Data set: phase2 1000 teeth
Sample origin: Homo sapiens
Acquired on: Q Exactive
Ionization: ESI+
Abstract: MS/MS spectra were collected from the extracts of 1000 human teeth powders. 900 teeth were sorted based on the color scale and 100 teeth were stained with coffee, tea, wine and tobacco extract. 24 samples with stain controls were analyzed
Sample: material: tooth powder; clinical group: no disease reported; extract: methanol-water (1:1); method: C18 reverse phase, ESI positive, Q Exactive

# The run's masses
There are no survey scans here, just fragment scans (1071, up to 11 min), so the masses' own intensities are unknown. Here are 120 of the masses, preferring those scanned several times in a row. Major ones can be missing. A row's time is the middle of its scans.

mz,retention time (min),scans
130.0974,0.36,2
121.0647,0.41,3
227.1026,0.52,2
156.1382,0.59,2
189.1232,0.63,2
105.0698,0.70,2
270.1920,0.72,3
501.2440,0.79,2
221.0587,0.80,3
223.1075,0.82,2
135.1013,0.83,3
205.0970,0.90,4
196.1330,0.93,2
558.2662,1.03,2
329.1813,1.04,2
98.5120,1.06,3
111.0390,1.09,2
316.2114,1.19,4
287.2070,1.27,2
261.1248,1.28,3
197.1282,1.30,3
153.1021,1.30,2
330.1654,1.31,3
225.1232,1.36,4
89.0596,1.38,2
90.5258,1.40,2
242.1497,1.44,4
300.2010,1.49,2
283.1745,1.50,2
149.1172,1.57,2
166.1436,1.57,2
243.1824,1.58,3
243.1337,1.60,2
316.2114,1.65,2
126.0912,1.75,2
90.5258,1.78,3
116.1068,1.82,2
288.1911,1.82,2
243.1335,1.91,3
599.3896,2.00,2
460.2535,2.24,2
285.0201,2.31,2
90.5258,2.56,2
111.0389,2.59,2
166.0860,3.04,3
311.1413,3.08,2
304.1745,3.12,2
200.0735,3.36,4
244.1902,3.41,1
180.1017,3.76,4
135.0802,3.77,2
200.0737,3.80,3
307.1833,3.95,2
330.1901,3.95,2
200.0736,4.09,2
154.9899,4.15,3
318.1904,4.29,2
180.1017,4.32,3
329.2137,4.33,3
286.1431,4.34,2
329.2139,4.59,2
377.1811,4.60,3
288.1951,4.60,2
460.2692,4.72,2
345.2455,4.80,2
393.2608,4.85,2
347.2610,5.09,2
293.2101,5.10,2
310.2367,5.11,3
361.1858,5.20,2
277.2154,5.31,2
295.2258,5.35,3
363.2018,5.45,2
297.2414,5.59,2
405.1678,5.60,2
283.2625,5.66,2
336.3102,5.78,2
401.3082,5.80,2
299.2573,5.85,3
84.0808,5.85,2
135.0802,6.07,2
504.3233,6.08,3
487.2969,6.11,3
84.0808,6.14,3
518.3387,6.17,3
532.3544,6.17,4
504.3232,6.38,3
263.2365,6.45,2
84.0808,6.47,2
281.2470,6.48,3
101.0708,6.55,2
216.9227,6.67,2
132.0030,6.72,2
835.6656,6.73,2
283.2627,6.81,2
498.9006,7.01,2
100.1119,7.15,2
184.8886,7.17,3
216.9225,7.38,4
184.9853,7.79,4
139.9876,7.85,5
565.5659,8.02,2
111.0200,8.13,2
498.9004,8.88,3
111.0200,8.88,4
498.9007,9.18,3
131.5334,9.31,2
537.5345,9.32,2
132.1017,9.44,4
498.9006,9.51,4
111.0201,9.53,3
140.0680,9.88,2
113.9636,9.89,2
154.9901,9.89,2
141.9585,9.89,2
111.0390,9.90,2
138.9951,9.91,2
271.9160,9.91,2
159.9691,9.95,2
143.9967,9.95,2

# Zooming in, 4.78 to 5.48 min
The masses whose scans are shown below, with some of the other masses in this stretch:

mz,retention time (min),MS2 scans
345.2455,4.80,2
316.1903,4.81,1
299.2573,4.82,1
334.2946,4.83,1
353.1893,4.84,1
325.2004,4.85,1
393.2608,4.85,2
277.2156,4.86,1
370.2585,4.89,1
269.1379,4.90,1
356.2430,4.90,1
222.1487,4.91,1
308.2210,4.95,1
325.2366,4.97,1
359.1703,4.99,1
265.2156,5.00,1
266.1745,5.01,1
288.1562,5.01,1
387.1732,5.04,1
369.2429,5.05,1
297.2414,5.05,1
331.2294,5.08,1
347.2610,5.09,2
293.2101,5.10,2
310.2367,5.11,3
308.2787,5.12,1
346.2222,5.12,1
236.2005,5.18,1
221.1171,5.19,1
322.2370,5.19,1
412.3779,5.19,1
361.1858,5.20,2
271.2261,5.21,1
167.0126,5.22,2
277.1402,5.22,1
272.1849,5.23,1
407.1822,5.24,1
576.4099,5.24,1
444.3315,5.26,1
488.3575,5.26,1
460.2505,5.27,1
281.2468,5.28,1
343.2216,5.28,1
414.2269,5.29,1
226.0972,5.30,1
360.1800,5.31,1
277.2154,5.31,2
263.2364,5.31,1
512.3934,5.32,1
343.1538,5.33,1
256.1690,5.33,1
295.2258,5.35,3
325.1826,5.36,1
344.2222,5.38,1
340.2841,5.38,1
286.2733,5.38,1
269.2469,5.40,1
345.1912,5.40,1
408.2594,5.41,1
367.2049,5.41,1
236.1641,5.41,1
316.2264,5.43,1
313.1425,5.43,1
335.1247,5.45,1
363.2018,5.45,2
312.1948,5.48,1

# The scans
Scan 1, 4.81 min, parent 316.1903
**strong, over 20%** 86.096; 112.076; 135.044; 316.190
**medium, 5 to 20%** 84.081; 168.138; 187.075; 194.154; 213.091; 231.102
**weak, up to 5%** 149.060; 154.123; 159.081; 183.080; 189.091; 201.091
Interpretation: Level 3: C19H25NO3 | [M+H]+ | piperettine or isomer | O=C(CCCCC=Cc1ccc2c(c1)OCO2)N1CCCCC1.
Peak formulas, by exact mass: 84.081 = C5H10N+; 86.096 = C5H12N+; 112.076 = C6H10NO+; 135.044 = C8H7O2+ (loss of C11H19NO); 187.075 = C12H11O2+ (loss of C7H15NO); 189.091 = C12H13O2+ (loss of C7H13NO); 194.154 = C12H20NO+ (loss of C7H6O2); 213.091 = C14H13O2+ (loss of C5H13NO); 231.102 = C14H15O3+ (loss of C5H11N); 316.190 = precursor

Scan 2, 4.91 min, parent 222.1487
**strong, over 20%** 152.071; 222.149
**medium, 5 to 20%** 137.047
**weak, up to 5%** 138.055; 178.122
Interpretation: Composition C13H20NO2+; not identified further.
Peak formulas, by exact mass: 137.047 = C7H7NO2+•; 152.071 = C8H10NO2+ (loss of C5H10); 222.149 = precursor

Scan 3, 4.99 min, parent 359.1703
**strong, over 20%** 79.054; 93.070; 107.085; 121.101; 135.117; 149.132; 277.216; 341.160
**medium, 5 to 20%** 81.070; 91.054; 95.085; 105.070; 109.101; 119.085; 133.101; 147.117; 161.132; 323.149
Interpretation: Losses from the precursor: H2O to 341.160. By mass alone: 161.132 C12H17+, 149.132 C11H17+, 147.117 C11H15+, 135.117 C10H15+, 133.101 C10H13+, 121.101 C9H13+, 119.085 C9H11+, 109.101 C8H13+, 107.085 C8H11+, 105.070 C8H9+, 95.085 C7H11+, 93.070 C7H9+, 91.054 C7H7+, 81.070 C6H9+, 79.054 C6H7+.

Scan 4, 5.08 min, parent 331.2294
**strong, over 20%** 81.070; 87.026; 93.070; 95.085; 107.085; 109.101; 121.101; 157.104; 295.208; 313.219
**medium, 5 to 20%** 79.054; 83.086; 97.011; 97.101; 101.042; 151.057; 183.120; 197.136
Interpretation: Ion C18H35O3S+; neutral C18H34O3S, RDBE 2; structure open.
Peak formulas, by exact mass: 79.054 = C6H7+; 81.070 = C6H9+; 83.086 = C6H11+; 87.026 = C4H7S+; 93.070 = C7H9+; 95.085 = C7H11+; 97.011 = C5H5S+; 97.101 = C7H13+; 101.042 = C5H9S+; 107.085 = C8H11+; 109.101 = C8H13+; 121.101 = C9H13+; 151.057 = C9H11S+; 157.104 = C9H17S+ (loss of C9H18O3); 183.120 = C11H19S+ (loss of C7H16O3); 197.136 = C12H21S+ (loss of C6H14O3); 295.208 = C18H31OS+ (loss of 2 H2O); 313.219 = C18H33O2S+ (loss of H2O)

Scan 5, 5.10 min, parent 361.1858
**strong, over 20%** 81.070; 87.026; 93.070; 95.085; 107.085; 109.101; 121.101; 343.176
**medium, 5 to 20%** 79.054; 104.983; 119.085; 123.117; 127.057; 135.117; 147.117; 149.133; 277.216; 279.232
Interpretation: Losses from the precursor: H2O to 343.176. Tentative formulas, best first: C17H29O8+ 0.72; C18H25N4O4+ 0.17; C18H33O3S2+ 0.11. Under C17H29O8+: peaks explained: 343.176 C17H27O7+, 149.133 C11H17+, 147.117 C11H15+, 135.117 C10H15+, 123.117 C9H15+, 121.101 C9H13+, 119.085 C9H11+, 109.101 C8H13+, 107.085 C8H11+, 104.983 C2HO5+, 95.085 C7H11+, 93.070 C7H9+, 81.070 C6H9+, 79.054 C6H7+.

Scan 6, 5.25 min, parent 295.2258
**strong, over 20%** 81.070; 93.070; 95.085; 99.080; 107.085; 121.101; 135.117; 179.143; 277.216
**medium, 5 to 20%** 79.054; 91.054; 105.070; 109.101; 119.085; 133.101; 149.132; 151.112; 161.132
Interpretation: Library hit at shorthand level: FA 18:3;O | C18H30O3 | [M+H]+. The places of the oxygens and of any double bond are not determined.
Peak formulas, by exact mass: 79.054 = C6H7+; 81.070 = C6H9+; 91.054 = C7H7+; 93.070 = C7H9+; 95.085 = C7H11+; 99.080 = C6H11O+ (loss of C12H20O2); 105.070 = C8H9+ (loss of C10H22O3); 107.085 = C8H11+ (loss of C10H20O3); 109.101 = C8H13+ (loss of C10H18O3); 119.085 = C9H11+ (loss of C9H20O3); 121.101 = C9H13+ (loss of C9H18O3); 133.101 = C10H13+ (loss of C8H18O3); 135.117 = C10H15+ (loss of C8H16O3); 149.132 = C11H17+ (loss of C7H14O3); 151.112 = C10H15O+ (loss of C8H16O2); 161.132 = C12H17+ (loss of C6H14O3); 179.143 = C12H19O+ (loss of C6H12O2); 277.216 = C18H29O2+ (loss of H2O)

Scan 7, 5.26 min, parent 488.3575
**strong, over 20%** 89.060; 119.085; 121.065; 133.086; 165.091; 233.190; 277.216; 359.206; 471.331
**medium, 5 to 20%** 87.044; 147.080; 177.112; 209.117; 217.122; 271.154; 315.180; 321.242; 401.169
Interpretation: [M+NH4]+ of C26H46O7, probably CC(C)(C)CC(C)(C)c1ccc(OCCOCCOCCOCCOCCOCCO)cc1.
Peak formulas, by exact mass: 87.044 = C4H7O2+; 119.085 = C9H11+; 121.065 = C8H9O+; 147.080 = C10H11O+; 165.091 = C10H13O2+; 209.117 = C12H17O3+; 217.122 = C14H17O2+; 233.190 = C16H25O+ from *CCOc1ccc(C(C)(C)CC(C)(C)C)cc1; 271.154 = C14H23O5+; 315.180 = C16H27O6+ (loss of C10H23NO); 359.206 = C18H31O7+ from *c1ccc(OCCOCCOCCOCCOCCOCCO)cc1; 471.331 = C26H47O7+ (loss of NH3)
Chance of each structure for C26H46O7 [M+NH4]+: CC(C)(C)CC(C)(C)c1ccc(OCCOCCOCCOCCOCCOCCO)cc1 77%; none of these 23%

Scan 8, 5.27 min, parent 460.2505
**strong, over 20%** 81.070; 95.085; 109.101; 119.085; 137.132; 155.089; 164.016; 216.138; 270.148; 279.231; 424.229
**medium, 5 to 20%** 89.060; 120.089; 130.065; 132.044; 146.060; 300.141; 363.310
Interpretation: Best formula C26H37NO4S as [M+H]+; not identified further.
Peak formulas, by exact mass: 81.070 = C6H9+; 95.085 = C7H11+; 109.101 = C8H13+; 119.085 = C9H11+; 130.065 = C9H8N+; 132.044 = C8H6NO+; 137.132 = C10H17+; 146.060 = C9H8NO+; 155.089 = C9H15S+; 164.016 = C8H6NOS+; 216.138 = C14H18NO+; 270.148 = C17H20NO2+ (loss of C9H18O2S); 279.231 = C18H31O2+ (loss of C8H7NO2S); 300.141 = C18H22NOS+ (loss of C8H16O3); 424.229 = C26H34NO2S+ (loss of 2 H2O)

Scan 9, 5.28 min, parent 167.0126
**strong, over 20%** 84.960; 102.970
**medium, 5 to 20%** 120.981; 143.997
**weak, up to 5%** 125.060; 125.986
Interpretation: Likely inorganic or metal-containing ion.

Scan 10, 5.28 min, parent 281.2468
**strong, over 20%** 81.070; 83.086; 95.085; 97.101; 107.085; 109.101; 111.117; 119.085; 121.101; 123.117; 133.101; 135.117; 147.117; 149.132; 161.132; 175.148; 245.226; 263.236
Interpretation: Composition C18H33O2+; not identified further. Likely class: Fatty Acyls.
Peak formulas, by exact mass: 81.070 = C6H9+; 83.086 = C6H11+ (loss of C12H22O2); 95.085 = C7H11+ (loss of C11H22O2); 97.101 = C7H13+ (loss of C11H20O2); 107.085 = C8H11+ (loss of C10H22O2); 109.101 = C8H13+ (loss of C10H20O2); 111.117 = C8H15+ (loss of C10H18O2); 119.085 = C9H11+; 121.101 = C9H13+ (loss of C9H20O2); 123.117 = C9H15+ (loss of C9H18O2); 133.101 = C10H13+; 135.117 = C10H15+ (loss of C8H18O2); 147.117 = C11H15+; 149.132 = C11H17+ (loss of C7H16O2); 245.226 = C18H29+ (loss of 2 H2O); 263.236 = C18H31O+ (loss of H2O)

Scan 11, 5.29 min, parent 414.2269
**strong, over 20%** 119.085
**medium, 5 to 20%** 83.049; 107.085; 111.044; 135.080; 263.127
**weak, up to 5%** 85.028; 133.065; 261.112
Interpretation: Composition C24H32NO5+; not identified further.
Peak formulas, by exact mass: 83.049 = C5H7O+; 107.085 = C8H11+; 111.044 = C6H7O2+; 119.085 = C9H11+; 135.080 = C9H11O+; 263.127 = C15H19O4+ (loss of C9H13NO)

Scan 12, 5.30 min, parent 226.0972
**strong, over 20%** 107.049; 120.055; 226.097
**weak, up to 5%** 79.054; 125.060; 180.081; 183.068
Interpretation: Neutral formula C13H11N3O ([M+H]+); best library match Drometrizole, SMILES Cc1ccc(O)c(-n2nc3ccccc3n2)c1. No standard was run, so an isomer is possible.
Peak formulas, by exact mass: 79.054 = C6H7+ (loss of C7H5N3O); 107.049 = C7H7O+ from *c1cc(C)ccc1O; 120.055 = C6H6N3+ from *n1nc2ccccc2n1; 183.068 = C12H9NO+•; 226.097 = precursor

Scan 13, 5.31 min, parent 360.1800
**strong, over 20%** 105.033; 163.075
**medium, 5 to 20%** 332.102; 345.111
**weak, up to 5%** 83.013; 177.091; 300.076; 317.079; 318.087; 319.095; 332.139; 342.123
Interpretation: Best ion formula, uncertain: C20H26NO5+.
Peak formulas, by exact mass: 105.033 = C7H5O+; 163.075 = C10H11O2+ (loss of C10H15NO3)

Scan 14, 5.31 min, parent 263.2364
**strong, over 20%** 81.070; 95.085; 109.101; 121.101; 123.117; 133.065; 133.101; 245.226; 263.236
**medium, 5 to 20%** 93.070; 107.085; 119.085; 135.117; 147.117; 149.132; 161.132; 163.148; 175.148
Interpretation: Composition C18H31O+; not identified further.
Peak formulas, by exact mass: 81.070 = C6H9+ (loss of C12H22O); 93.070 = C7H9+ (loss of C11H22O); 95.085 = C7H11+ (loss of C11H20O); 107.085 = C8H11+ (loss of C10H20O); 109.101 = C8H13+ (loss of C10H18O); 119.085 = C9H11+ (loss of C9H20O); 121.101 = C9H13+ (loss of C9H18O); 123.117 = C9H15+ (loss of C9H16O); 133.101 = C10H13+ (loss of C8H18O); 135.117 = C10H15+ (loss of C8H16O); 147.117 = C11H15+ (loss of C7H16O); 149.132 = C11H17+ (loss of C7H14O); 161.132 = C12H17+ (loss of C6H14O); 163.148 = C12H19+ (loss of C6H12O); 175.148 = C13H19+ (loss of C5H12O); 245.226 = C18H29+ (loss of H2O); 263.236 = precursor

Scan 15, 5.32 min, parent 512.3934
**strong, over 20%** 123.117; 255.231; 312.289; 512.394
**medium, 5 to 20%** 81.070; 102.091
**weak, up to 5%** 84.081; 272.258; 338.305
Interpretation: Best ion formula, uncertain: C29H54NO6+.
Peak formulas, by exact mass: 81.070 = C6H9+; 84.081 = C5H10N+; 102.091 = C5H12NO+; 123.117 = C9H15+; 255.231 = C16H31O2+; 312.289 = C19H38NO2+; 338.305 = C21H40NO2+ (loss of C8H14O4); 512.394 = precursor

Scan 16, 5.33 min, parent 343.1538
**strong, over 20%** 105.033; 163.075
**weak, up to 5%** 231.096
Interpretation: [M+H]+ of C20H22O5; best candidate, uncertain: Di(propylene glycol) dibenzoate, CC(COCC(C)OC(=O)c1ccccc1)OC(=O)c1ccccc1. Likely class: Benzene and substituted derivatives.
Peak formulas, by exact mass: 105.033 = C7H5O+; 163.075 = C10H11O2+ (loss of C10H12O3)
Chance of each structure for C20H22O5 [M+H]+: Di(propylene glycol) dibenzoate, CC(COCC(C)OC(=O)c1ccccc1)OC(=O)c1ccccc1 60%; 2-(2-benzoyloxypropoxy)propyl benzoate, CC(COC(=O)c1ccccc1)OCC(C)OC(=O)c1ccccc1 11%; 3-(3-benzoyloxypropoxy)propyl benzoate, O=C(OCCCOCCCOC(=O)c1ccccc1)c1ccccc1 10%; 2-(1-benzoyloxypropan-2-yloxy)propyl benzoate, CC(COC(=O)c1ccccc1)OC(C)COC(=O)c1ccccc1 9%; none of these 10%

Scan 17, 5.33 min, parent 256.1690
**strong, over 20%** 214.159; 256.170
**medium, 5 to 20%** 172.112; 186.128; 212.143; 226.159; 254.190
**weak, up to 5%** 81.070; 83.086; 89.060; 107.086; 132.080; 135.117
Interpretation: Composition C17H22NO+; not identified further.
Peak formulas, by exact mass: 172.112 = C12H14N+ (loss of C5H8O); 186.128 = C13H16N+ (loss of C4H6O); 212.143 = C15H18N+ (loss of C2H4O); 214.159 = C15H20N+ (loss of C2H2O); 226.159 = C16H20N+ (loss of CH2O); 256.170 = precursor

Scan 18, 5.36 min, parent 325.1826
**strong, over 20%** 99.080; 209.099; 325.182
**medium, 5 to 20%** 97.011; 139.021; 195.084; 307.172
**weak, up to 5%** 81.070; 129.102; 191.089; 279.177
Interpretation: Composition C18H29O3S+; not identified further.
Peak formulas, by exact mass: 81.070 = C6H9+; 97.011 = C5H5S+; 99.080 = C6H11O+; 139.021 = C7H7OS+ (loss of C11H22O2); 191.089 = C12H15S+ (loss of C6H14O3); 195.084 = C11H15OS+ (loss of C7H14O2); 209.099 = C12H17OS+ (loss of C6H12O2); 307.172 = C18H27O2S+ (loss of H2O); 325.182 = precursor

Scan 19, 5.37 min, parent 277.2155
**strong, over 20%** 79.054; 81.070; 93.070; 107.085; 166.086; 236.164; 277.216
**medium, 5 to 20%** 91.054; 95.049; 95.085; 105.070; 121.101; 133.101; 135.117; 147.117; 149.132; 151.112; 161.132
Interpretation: Elutes with scan 6, and the two masses fit one molecule, C18H30O3, as [M+H]+ there and [M+H-H2O]+ here. So this ion is probably C18H29O2+.
Peak formulas, by exact mass: 79.054 = C6H7+ (loss of C12H22O2); 81.070 = C6H9+ (loss of C12H20O2); 91.054 = C7H7+ (loss of C11H22O2); 93.070 = C7H9+ (loss of C11H20O2); 95.049 = C6H7O+ (loss of C12H22O); 95.085 = C7H11+ (loss of C11H18O2); 105.070 = C8H9+ (loss of C10H20O2); 107.085 = C8H11+ (loss of C10H18O2); 121.101 = C9H13+ (loss of C9H16O2); 133.101 = C10H13+ (loss of C8H16O2); 135.117 = C10H15+ (loss of C8H14O2); 147.117 = C11H15+ (loss of C7H14O2); 149.132 = C11H17+ (loss of C7H12O2); 151.112 = C10H15O+ (loss of C8H14O); 161.132 = C12H17+ (loss of C6H12O2); 277.216 = precursor

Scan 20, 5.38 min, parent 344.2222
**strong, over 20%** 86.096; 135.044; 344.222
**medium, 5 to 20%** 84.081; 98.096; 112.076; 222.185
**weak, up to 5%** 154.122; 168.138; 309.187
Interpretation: Neutral formula C21H29NO3 ([M+H]+); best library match Piperolein B, SMILES O=C(CCCCCCC=Cc1ccc2c(c1)OCO2)N1CCCCC1.
Peak formulas, by exact mass: 84.081 = C5H10N+ tetrahydropyridinium (piperidine type); 86.096 = C5H12N+ from *N1CCCCC1; 98.096 = C6H12N+; 112.076 = C6H10NO+ from *C(=O)N1CCCCC1; 135.044 = C8H7O2+; 154.122 = C9H16NO+ from *CCCC(=O)N1CCCCC1; 168.138 = C10H18NO+ from *CCCCC(=O)N1CCCCC1; 222.185 = C14H24NO+ from *C=CCCCCCCC(=O)N1CCCCC1; 344.222 = precursor

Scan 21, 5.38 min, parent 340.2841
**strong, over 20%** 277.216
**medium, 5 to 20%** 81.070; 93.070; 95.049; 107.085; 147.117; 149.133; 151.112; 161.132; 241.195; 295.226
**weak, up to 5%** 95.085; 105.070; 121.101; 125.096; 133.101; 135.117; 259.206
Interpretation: Likely formula C20H34O3 ([M+NH4]+, ion C20H38NO3+).
Peak formulas, by exact mass: 81.070 = C6H9+; 93.070 = C7H9+; 95.049 = C6H7O+; 95.085 = C7H11+; 105.070 = C8H9+; 107.085 = C8H11+; 121.101 = C9H13+; 133.101 = C10H13+; 135.117 = C10H15+; 147.117 = C11H15+; 149.133 = C11H17+ (loss of C9H21NO3); 151.112 = C10H15O+ (loss of C10H23NO2); 161.132 = C12H17+; 241.195 = C18H25+; 259.206 = C18H27O+; 277.216 = C18H29O2+; 295.226 = C18H31O3+ (loss of C2H7N)

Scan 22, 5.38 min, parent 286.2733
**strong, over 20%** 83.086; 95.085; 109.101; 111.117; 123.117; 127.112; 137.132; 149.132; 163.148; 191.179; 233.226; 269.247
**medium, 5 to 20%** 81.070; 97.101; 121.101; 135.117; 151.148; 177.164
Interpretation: Likely formula C17H32O2 ([M+NH4]+, ion C17H36NO2+).
Peak formulas, by exact mass: 81.070 = C6H9+; 83.086 = C6H11+; 95.085 = C7H11+; 97.101 = C7H13+ (loss of C10H23NO2); 109.101 = C8H13+; 111.117 = C8H15+ (loss of C9H21NO2); 121.101 = C9H13+; 123.117 = C9H15+; 127.112 = C8H15O+ (loss of C9H21NO); 135.117 = C10H15+; 137.132 = C10H17+; 149.132 = C11H17+; 151.148 = C11H19+; 191.179 = C14H23+; 233.226 = C17H29+ (loss of 2 H2O + NH3); 269.247 = C17H33O2+ (loss of NH3)

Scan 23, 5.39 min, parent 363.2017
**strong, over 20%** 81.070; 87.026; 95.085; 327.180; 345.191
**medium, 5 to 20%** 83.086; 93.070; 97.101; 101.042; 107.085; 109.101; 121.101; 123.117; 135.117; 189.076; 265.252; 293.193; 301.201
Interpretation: Losses from the precursor: H2O to 345.191, 2 H2O to 327.180. By mass alone: 135.117 C10H15+, 123.117 C9H15+, 121.101 C9H13+, 109.101 C8H13+, 107.085 C8H11+, 97.101 C7H13+, 95.085 C7H11+, 93.070 C7H9+, 83.086 C6H11+, 81.070 C6H9+. Tentative formulas, best first: C17H31O8+ 0.46; C18H27N4O4+ 0.44; C18H35O3S2+ 0.10.

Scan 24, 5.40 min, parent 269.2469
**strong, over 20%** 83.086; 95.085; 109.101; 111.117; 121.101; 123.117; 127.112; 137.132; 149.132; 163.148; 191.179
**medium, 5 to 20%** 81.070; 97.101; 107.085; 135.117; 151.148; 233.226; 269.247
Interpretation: Appears at about the same time as scan 22, and together they fit one molecule, C17H32O2, as [M+NH4]+ there and [M+H]+ here. So this ion is probably C17H33O2+.
Peak formulas, by exact mass: 81.070 = C6H9+ (loss of C11H24O2); 83.086 = C6H11+ (loss of C11H22O2); 95.085 = C7H11+ (loss of C10H22O2); 97.101 = C7H13+ (loss of C10H20O2); 107.085 = C8H11+; 109.101 = C8H13+ (loss of C9H20O2); 111.117 = C8H15+ (loss of C9H18O2); 121.101 = C9H13+; 123.117 = C9H15+ (loss of C8H18O2); 127.112 = C8H15O+ (loss of C9H18O); 135.117 = C10H15+; 137.132 = C10H17+ (loss of C7H16O2); 151.148 = C11H19+ (loss of C6H14O2); 191.179 = C14H23+; 233.226 = C17H29+ (loss of 2 H2O); 269.247 = precursor

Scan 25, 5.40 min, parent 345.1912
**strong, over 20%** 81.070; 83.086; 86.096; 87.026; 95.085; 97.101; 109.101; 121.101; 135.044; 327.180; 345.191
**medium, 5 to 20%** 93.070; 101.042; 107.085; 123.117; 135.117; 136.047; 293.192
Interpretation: Losses from the precursor: H2O to 327.180. By mass alone: 135.117 C10H15+, 123.117 C9H15+, 121.101 C9H13+, 109.101 C8H13+, 107.085 C8H11+, 97.101 C7H13+, 95.085 C7H11+, 93.070 C7H9+, 86.096 C5H12N+, 83.086 C6H11+, 81.070 C6H9+.

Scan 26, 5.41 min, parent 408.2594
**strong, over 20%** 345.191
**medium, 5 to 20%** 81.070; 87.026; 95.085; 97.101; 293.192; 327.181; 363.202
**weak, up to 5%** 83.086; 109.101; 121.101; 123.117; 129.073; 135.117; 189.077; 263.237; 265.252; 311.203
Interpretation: Losses from the precursor: C2H7N to 363.202. By mass alone: 97.101 C7H13+, 95.085 C7H11+, 81.070 C6H9+. Tentative formulas, best first: C20H42NO3S2+ 0.34; C19H38NO8+ 0.27.

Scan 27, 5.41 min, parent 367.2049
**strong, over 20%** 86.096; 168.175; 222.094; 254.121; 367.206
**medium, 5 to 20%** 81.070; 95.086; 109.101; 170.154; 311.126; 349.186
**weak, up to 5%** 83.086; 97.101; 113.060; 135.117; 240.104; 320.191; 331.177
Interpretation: By mass alone: 170.154 C10H20NO+, 168.175 C11H22N+, 109.101 C8H13+, 95.086 C7H11+, 86.096 C5H12N+, 81.070 C6H9+. Tentative formulas, best first: C19H31N2O3S+ 0.21.

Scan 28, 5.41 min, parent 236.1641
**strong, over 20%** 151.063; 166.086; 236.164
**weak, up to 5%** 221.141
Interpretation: Composition C14H22NO2+; not identified further.
Peak formulas, by exact mass: 151.063 = C8H9NO2+•; 166.086 = C9H12NO2+ (loss of C5H10); 236.164 = precursor

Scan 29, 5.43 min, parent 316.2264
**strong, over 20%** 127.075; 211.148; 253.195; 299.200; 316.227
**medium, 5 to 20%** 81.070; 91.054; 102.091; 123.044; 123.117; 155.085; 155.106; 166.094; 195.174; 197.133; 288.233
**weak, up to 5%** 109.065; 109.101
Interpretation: Composition C20H30NO2+; not identified further.
Peak formulas, by exact mass: 81.070 = C6H9+; 91.054 = C7H7+; 109.065 = C7H9O+; 123.044 = C7H7O2+ (loss of C13H23N); 123.117 = C9H15+ (loss of C11H15NO2); 127.075 = C7H11O2+ (loss of C13H19N); 155.085 = C12H11+ (loss of C8H19NO2); 155.106 = C9H15O2+ (loss of C11H15N); 195.174 = C13H23O+ (loss of C7H7NO); 197.133 = C15H17+ (loss of C5H13NO2); 211.148 = C16H19+ (loss of C4H11NO2); 253.195 = C19H25+ (loss of CH5NO2); 288.233 = C19H30NO+ (loss of CO); 299.200 = C20H27O2+ (loss of NH3); 316.227 = precursor

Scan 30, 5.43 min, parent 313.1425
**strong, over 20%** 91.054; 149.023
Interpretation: [M+H]+ of C19H20O4; probably Benzyl butyl phthalate, CCCCOC(=O)c1ccccc1C(=O)OCc1ccccc1 or a near isomer.
Peak formulas, by exact mass: 91.054 = C7H7+; 149.023 = C8H5O3+ (loss of C11H16O)

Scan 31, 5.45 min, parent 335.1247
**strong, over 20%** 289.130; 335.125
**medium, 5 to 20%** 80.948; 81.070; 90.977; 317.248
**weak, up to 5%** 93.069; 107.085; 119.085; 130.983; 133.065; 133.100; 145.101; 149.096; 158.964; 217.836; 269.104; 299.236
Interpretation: Appears at about the same time as scan 30, and the two masses fit one molecule, C19H20O4, as [M+H]+ there and [M+Na]+ here. That would make the ion C19H20NaO4+.

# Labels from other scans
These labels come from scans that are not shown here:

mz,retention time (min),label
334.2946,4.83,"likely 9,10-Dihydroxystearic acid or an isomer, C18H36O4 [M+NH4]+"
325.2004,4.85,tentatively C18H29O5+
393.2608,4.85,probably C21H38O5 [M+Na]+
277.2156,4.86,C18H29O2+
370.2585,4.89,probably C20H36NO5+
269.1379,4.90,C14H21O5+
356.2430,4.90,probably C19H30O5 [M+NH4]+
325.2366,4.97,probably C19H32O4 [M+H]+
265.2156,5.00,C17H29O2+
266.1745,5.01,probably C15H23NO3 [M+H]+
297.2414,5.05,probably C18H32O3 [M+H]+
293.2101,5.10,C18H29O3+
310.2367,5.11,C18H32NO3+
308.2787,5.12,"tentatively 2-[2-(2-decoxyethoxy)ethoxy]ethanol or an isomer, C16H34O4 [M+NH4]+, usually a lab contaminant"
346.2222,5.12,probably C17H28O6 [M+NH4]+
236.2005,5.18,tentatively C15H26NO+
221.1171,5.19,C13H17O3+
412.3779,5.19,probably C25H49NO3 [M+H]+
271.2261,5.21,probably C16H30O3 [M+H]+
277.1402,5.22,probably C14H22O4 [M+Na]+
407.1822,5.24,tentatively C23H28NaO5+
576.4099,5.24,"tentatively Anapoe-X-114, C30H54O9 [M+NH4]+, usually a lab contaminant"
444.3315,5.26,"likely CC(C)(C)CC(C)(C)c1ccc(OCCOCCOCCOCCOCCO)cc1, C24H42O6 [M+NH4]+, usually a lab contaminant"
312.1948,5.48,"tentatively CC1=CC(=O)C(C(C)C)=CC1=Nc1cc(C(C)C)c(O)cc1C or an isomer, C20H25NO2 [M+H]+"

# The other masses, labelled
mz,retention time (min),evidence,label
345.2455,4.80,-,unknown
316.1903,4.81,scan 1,"tentatively piperettine or an isomer, C19H25NO3 [M+H]+"
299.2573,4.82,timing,"probably [M+H-H2O]+ of the molecule that gives 334.2946 (likely 9,10-Dihydroxystearic acid or an isomer)"
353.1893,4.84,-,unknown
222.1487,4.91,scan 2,C13H20NO2+
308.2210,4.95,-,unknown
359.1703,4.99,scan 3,unknown
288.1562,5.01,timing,probably [M+Na]+ of the molecule that gives 266.1745 (C15H23NO3)
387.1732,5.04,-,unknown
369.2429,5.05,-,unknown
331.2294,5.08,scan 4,C18H35O3S+
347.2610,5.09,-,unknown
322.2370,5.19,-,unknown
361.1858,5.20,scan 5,unknown
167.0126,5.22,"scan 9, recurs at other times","probably an inorganic or metal-containing ion (perhaps background, or a peak's tail)"
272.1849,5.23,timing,probably [M+NH4]+ of the molecule that gives 277.1402 (C14H22O4)
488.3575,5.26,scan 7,"likely CC(C)(C)CC(C)(C)c1ccc(OCCOCCOCCOCCOCCOCCO)cc1, C26H46O7 [M+NH4]+, usually a lab contaminant"
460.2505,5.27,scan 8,probably C26H37NO4S [M+H]+
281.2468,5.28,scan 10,C18H33O2+
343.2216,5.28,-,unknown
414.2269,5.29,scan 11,C24H32NO5+
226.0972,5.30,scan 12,"putatively Drometrizole, C13H11N3O [M+H]+, usually a lab contaminant"
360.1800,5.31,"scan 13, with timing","probably [M+NH4]+ of the molecule that gives 343.1538 (tentatively Di(propylene glycol) dibenzoate), usually a lab contaminant"
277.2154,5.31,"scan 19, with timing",probably [M+H-H2O]+ of the molecule that gives 295.2258 (putatively FA 18:3;O)
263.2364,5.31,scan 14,C18H31O+
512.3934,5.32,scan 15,tentatively C29H54NO6+
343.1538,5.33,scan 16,"tentatively Di(propylene glycol) dibenzoate, C20H22O5 [M+H]+, usually a lab contaminant"
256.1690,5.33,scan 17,C17H22NO+
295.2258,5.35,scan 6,"putatively FA 18:3;O, C18H30O3 [M+H]+"
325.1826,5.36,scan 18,C18H29O3S+
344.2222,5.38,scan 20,"putatively Piperolein B, C21H29NO3 [M+H]+"
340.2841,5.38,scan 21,probably C20H34O3 [M+NH4]+
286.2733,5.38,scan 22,probably C17H32O2 [M+NH4]+
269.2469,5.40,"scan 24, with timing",probably [M+H]+ of the molecule that gives 286.2733 (C17H32O2)
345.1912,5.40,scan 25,unknown
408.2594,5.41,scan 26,unknown
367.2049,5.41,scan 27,unknown
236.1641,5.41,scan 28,C14H22NO2+
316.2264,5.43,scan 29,C20H30NO2+
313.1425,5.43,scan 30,"likely Benzyl butyl phthalate or an isomer, C19H20O4 [M+H]+, usually a lab contaminant"
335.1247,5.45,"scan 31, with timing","probably [M+Na]+ of the molecule that gives 313.1425 (likely Benzyl butyl phthalate or an isomer), usually a lab contaminant"
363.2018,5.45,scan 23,unknown

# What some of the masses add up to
- At 4.83 min, 2 masses probably come from one molecule, likely 9,10-Dihydroxystearic acid or an isomer (C18H36O4): 334.2946 [M+NH4]+ and 299.2573 [M+H-H2O]+.
- At 5.01 min, 2 masses probably come from one molecule, C15H23NO3: 266.1745 [M+H]+ and 288.1562 [M+Na]+.
- At 5.22 min, 2 masses probably come from one molecule, C14H22O4: 277.1402 [M+Na]+ and 272.1849 [M+NH4]+.
- At 5.33 min, 2 masses probably come from one molecule, tentatively Di(propylene glycol) dibenzoate (C20H22O5), usually a lab contaminant: 343.1538 [M+H]+ and 360.1800 [M+NH4]+.
- At 5.35 min, 2 masses probably come from one molecule, putatively FA 18:3;O (C18H30O3): 295.2258 [M+H]+ and 277.2154 [M+H-H2O]+.
- At 5.38 min, 2 masses probably come from one molecule, C17H32O2: 286.2733 [M+NH4]+ and 269.2469 [M+H]+.
- At 5.43 min, 2 masses probably come from one molecule, likely Benzyl butyl phthalate or an isomer (C19H20O4), usually a lab contaminant: 313.1425 [M+H]+ and 335.1247 [M+Na]+.